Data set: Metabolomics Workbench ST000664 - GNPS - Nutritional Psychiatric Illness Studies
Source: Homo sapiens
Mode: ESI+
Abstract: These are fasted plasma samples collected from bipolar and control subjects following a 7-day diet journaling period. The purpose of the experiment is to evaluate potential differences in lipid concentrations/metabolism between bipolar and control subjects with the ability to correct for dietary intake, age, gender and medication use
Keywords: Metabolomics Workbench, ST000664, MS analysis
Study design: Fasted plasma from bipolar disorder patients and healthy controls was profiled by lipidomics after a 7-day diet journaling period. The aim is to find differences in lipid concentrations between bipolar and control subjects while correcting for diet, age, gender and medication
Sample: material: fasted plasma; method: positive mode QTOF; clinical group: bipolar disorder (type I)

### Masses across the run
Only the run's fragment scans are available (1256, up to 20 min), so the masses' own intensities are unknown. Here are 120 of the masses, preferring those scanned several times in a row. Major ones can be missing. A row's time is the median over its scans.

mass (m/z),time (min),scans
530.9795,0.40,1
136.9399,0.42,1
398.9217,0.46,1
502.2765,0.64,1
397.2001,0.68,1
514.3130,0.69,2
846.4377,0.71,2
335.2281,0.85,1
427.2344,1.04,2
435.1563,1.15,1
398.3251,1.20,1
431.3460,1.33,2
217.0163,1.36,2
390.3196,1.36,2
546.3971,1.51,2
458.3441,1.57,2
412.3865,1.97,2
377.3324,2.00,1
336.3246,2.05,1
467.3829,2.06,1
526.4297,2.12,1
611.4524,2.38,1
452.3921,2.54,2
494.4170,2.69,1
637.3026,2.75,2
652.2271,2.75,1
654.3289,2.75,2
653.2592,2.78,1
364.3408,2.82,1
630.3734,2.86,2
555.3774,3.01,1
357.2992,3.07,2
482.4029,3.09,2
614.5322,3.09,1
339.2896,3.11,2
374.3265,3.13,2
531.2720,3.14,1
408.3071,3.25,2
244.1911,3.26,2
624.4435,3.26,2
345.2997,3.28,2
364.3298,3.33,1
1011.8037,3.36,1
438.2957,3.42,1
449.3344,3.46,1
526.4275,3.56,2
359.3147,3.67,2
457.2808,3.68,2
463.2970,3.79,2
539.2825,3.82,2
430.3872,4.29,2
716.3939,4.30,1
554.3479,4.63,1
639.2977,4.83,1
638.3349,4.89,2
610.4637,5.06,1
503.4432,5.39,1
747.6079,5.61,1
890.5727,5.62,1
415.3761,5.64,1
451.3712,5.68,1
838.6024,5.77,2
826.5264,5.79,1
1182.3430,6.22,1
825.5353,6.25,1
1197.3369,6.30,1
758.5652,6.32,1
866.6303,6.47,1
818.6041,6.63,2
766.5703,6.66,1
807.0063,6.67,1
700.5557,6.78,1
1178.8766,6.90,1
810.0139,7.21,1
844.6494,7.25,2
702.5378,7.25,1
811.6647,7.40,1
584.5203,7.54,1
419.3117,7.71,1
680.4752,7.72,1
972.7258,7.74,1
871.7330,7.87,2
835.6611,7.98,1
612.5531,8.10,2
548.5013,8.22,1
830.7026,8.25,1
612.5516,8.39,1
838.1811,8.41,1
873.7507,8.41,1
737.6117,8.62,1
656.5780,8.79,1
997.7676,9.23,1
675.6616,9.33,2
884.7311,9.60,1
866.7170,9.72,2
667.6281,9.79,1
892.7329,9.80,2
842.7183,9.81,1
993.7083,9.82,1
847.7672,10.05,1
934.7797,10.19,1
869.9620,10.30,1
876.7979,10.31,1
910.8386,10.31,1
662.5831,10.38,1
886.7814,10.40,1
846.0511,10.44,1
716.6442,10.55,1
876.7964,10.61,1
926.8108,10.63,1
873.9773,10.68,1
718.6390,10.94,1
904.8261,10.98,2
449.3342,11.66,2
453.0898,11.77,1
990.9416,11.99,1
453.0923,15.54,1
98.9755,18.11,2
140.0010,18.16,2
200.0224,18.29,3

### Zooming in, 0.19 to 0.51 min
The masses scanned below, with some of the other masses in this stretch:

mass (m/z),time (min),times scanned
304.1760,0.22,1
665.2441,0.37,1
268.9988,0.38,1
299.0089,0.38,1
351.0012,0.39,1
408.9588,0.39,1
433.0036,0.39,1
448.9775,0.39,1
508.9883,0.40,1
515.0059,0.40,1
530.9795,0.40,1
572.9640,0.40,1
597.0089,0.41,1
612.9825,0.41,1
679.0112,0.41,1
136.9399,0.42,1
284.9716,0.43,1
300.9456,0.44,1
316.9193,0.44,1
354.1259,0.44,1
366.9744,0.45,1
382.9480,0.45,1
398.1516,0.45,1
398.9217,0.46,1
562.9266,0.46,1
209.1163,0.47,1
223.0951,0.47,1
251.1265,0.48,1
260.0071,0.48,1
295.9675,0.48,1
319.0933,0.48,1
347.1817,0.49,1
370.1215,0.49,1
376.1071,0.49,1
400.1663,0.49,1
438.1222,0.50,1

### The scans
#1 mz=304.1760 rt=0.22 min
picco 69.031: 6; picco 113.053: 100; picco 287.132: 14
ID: Tentative composition C14H26NO6+. Some main peaks are unassigned, so the spectrum may be mixed.

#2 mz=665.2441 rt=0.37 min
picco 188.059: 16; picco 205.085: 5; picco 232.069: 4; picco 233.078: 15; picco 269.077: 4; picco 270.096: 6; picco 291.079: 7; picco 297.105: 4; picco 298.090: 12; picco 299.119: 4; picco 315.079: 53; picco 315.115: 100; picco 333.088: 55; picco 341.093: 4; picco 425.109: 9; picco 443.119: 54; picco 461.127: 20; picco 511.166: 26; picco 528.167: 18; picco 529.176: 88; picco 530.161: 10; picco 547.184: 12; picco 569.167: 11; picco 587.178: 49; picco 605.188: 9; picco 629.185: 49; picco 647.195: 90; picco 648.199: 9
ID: Tentative composition C30H42NaO15+. This scan alone may not settle the call.
Peaks: m/z 605.188 C27H34NaO14+ (loss of C3H8O); m/z 529.176 C27H29O11+; m/z 269.077 C14H14NaO4+; m/z 233.078 C11H14NaO4+

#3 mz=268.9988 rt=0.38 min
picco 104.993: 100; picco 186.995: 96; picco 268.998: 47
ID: Reads as salt cluster ion (C6H9O6Na4+).

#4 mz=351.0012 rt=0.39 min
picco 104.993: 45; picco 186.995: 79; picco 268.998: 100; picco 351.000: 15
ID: Reads as salt cluster ion (C8H12O8Na5+).

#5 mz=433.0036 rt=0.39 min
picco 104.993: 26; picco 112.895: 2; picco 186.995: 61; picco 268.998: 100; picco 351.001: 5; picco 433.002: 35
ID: Reads as salt cluster ion (C10H15O10Na6+).

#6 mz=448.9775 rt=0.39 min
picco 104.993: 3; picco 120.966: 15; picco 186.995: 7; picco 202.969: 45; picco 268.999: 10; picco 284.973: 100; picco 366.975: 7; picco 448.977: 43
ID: Likely inorganic or metal-containing ion.

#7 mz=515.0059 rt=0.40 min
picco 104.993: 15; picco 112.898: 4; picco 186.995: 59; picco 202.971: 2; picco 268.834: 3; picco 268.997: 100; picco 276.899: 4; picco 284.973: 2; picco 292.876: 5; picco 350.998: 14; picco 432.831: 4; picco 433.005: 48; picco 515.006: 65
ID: Reads as salt cluster ion (C12H18O12Na7+).

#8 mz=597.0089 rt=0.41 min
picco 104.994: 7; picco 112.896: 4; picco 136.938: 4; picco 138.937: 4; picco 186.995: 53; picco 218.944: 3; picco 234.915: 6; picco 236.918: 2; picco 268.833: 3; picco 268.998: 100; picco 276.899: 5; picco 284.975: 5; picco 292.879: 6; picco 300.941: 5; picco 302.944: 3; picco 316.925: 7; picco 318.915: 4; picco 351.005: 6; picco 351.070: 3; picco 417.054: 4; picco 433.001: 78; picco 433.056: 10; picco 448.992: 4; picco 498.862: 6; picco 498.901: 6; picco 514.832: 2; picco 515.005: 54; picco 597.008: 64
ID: Reads as salt cluster ion (C14H21O14Na8+).

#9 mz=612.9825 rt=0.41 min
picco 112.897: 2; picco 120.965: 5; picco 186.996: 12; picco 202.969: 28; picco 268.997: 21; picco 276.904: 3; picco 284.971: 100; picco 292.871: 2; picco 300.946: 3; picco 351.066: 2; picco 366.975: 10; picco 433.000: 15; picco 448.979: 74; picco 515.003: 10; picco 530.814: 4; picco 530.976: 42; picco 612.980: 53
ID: Likely inorganic or metal-containing ion.

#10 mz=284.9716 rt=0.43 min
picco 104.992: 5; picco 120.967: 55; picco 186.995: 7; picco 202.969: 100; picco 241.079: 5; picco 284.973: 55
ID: Likely inorganic or metal-containing ion.

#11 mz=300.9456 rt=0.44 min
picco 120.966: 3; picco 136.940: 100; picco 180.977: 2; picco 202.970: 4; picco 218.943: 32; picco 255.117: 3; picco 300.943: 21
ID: Likely inorganic or metal-containing ion.

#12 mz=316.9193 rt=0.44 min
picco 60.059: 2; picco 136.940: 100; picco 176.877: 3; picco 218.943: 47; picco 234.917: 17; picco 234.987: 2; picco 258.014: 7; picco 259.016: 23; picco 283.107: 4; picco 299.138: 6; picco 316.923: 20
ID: Reads as salt cluster ion (C4H9O8PNaK2+).

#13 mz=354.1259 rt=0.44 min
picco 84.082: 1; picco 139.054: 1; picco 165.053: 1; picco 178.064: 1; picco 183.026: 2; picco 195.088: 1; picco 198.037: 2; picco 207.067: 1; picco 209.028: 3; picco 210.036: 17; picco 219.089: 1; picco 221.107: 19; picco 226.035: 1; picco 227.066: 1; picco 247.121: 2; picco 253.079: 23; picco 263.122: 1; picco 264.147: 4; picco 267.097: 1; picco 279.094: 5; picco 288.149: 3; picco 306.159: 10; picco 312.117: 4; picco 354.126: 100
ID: Ion C19H20N3O2S+, likely [M+H]+ of C19H19N3O2S; structure open. Likely class: Benzothiazepines.
Peaks: m/z 354.126 C19H20N3O2S+ precursor; m/z 312.117 C17H18N3OS+ (loss of C2H2O); m/z 306.159 C19H20N3O+ (loss of OS); m/z 288.149 C19H18N3+ (loss of H2O2S); m/z 279.094 C17H15N2S+ (loss of C2H5NO2); m/z 253.079 C15H13N2S+; m/z 221.107 C15H13N2+; m/z 210.036 C13H8NS+; m/z 198.037 C12H8NS+; m/z 183.026 C12H7S+
Ranked candidates for C19H19N3O2S [M+H]+: 0.22 O=C(O)CN1CCN(C2=Nc3ccccc3Sc3ccccc32)CC1 (in silico); 0.78 other

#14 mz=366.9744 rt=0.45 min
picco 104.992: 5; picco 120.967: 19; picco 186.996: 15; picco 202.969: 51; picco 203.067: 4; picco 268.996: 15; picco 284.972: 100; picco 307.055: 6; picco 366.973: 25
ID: Likely inorganic or metal-containing ion.

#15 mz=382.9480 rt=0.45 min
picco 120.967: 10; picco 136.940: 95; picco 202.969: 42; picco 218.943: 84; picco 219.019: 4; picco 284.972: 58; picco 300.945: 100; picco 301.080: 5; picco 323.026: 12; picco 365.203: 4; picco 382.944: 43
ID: Likely inorganic or metal-containing ion.

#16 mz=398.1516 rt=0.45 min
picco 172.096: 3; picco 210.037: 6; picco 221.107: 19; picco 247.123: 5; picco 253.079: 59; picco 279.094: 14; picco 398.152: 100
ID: [M+H]+ of C21H23N3O3S, probably O=C(O)COCCN1CCN(C2=Nc3ccccc3Sc3ccccc32)CC1. Likely class: Benzothiazepines.
Peaks: m/z 398.152 C21H24N3O3S+ precursor; m/z 253.079 C15H13N2S+; m/z 247.123 C17H15N2+; m/z 221.107 C15H13N2+; m/z 210.037 C13H8NS+ (piece *C1=Nc2ccccc2Sc2ccccc21)
Ranked candidates for C21H23N3O3S [M+H]+: 0.75 O=C(O)COCCN1CCN(C2=Nc3ccccc3Sc3ccccc32)CC1; 0.25 other

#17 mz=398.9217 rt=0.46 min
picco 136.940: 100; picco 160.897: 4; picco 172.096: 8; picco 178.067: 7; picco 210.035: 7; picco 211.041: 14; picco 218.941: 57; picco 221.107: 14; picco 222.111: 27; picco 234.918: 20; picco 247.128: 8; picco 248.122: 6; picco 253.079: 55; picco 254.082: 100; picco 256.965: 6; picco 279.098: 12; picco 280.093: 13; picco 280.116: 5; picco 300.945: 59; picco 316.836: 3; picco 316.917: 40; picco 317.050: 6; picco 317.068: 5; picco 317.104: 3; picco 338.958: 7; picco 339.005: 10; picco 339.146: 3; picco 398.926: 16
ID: Likely inorganic or metal-containing ion. This scan alone may not settle the call.

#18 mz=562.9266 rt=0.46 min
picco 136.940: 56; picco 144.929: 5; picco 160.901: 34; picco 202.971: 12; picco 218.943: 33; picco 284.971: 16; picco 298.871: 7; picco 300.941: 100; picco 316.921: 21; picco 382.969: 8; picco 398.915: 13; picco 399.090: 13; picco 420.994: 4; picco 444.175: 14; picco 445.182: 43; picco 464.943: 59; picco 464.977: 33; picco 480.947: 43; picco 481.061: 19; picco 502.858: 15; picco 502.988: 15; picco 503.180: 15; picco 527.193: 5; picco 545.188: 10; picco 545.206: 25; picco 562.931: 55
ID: Likely inorganic or metal-containing ion. This scan alone may not settle the call.

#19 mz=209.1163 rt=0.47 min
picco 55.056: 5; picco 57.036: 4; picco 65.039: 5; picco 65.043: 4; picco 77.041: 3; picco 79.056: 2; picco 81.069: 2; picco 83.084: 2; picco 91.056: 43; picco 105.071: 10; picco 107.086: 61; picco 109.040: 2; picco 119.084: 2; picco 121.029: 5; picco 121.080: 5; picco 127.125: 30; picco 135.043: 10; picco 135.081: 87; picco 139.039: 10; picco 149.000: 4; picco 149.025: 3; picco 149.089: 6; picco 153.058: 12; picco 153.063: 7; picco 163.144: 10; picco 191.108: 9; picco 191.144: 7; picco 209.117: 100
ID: Composition C12H17O3+; not identified further. May be an in-source fragment.
Peaks: m/z 209.117 C12H17O3+ precursor; m/z 191.108 C12H15O2+ (loss of H2O); m/z 139.039 C7H7O3+ (loss of C5H10); m/z 135.081 C9H11O+ (loss of C3H6O2); m/z 135.043 C8H7O2+ (loss of C4H10O); m/z 121.029 C7H5O2+ (loss of C5H12O); m/z 107.086 C8H11+; m/z 105.071 C8H9+; m/z 65.039 C5H5+

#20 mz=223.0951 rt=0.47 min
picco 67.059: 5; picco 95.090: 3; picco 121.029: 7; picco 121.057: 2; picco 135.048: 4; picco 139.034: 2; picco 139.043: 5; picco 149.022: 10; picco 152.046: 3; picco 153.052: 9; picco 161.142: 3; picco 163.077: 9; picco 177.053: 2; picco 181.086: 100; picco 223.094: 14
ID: Precursor loses C2H2O to 181.086. Tentative formulas, best first: C12H15O4+, score 0.91. Top candidate: [M+H]+ of C12H14O4. Under C12H15O4+: peaks explained: 181.086 C10H13O3+, 149.022 C8H5O3+, 121.029 C7H5O2+.

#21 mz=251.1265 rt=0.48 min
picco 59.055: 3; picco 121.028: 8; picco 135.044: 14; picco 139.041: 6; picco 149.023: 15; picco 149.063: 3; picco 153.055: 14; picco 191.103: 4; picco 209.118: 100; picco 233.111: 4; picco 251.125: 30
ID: Ion C14H19O4+, likely [M+H]+ of C14H18O4; structure open.
Peaks: m/z 251.125 C14H19O4+ precursor; m/z 209.118 C12H17O3+ (loss of C2H2O); m/z 153.055 C8H9O3+ (loss of C6H10O); m/z 149.023 C8H5O3+; m/z 135.044 C8H7O2+; m/z 121.028 C7H5O2+

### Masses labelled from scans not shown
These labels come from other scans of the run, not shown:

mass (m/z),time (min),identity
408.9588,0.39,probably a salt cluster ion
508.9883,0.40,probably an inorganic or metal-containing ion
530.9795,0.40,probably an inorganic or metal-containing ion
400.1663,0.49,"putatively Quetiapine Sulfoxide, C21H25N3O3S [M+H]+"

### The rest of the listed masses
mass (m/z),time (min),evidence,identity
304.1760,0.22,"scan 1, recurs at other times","tentatively C14H26NO6+ (the spectrum may be mixed) (perhaps background, or a peak's tail)"
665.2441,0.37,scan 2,tentatively C30H42NaO15+
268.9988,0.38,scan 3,probably a salt cluster ion
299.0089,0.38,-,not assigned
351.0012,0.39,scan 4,probably a salt cluster ion
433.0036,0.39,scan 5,probably a salt cluster ion
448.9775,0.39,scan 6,probably an inorganic or metal-containing ion
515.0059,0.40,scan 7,probably a salt cluster ion
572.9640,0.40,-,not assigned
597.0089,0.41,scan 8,probably a salt cluster ion
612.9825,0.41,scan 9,probably an inorganic or metal-containing ion
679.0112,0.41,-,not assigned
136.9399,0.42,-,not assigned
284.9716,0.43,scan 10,probably an inorganic or metal-containing ion
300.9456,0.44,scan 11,probably an inorganic or metal-containing ion
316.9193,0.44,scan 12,probably a salt cluster ion
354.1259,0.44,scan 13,probably C19H19N3O2S [M+H]+
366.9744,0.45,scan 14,probably an inorganic or metal-containing ion
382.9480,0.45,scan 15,probably an inorganic or metal-containing ion
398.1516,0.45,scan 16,"likely O=C(O)COCCN1CCN(C2=Nc3ccccc3Sc3ccccc32)CC1, C21H23N3O3S [M+H]+"
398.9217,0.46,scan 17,probably an inorganic or metal-containing ion
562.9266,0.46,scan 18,probably an inorganic or metal-containing ion
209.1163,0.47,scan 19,probably C12H17O3+
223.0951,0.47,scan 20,not assigned
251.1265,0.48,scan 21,probably C14H18O4 [M+H]+
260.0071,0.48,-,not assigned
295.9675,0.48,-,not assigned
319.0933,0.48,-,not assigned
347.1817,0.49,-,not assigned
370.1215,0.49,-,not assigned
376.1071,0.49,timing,probably [M+Na]+ of the molecule that gives 354.1259 (C19H19N3O2S)
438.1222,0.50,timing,probably [M+K]+ of the molecule that gives 400.1663 (putatively Quetiapine Sulfoxide)

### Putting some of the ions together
- At 0.44 min, 2 masses probably come from one molecule, C19H19N3O2S: 354.1259 [M+H]+ and 376.1071 [M+Na]+.
- At 0.49 min, 2 masses probably come from one molecule, putatively Quetiapine Sulfoxide (C21H25N3O3S): 400.1663 [M+H]+ and 438.1222 [M+K]+.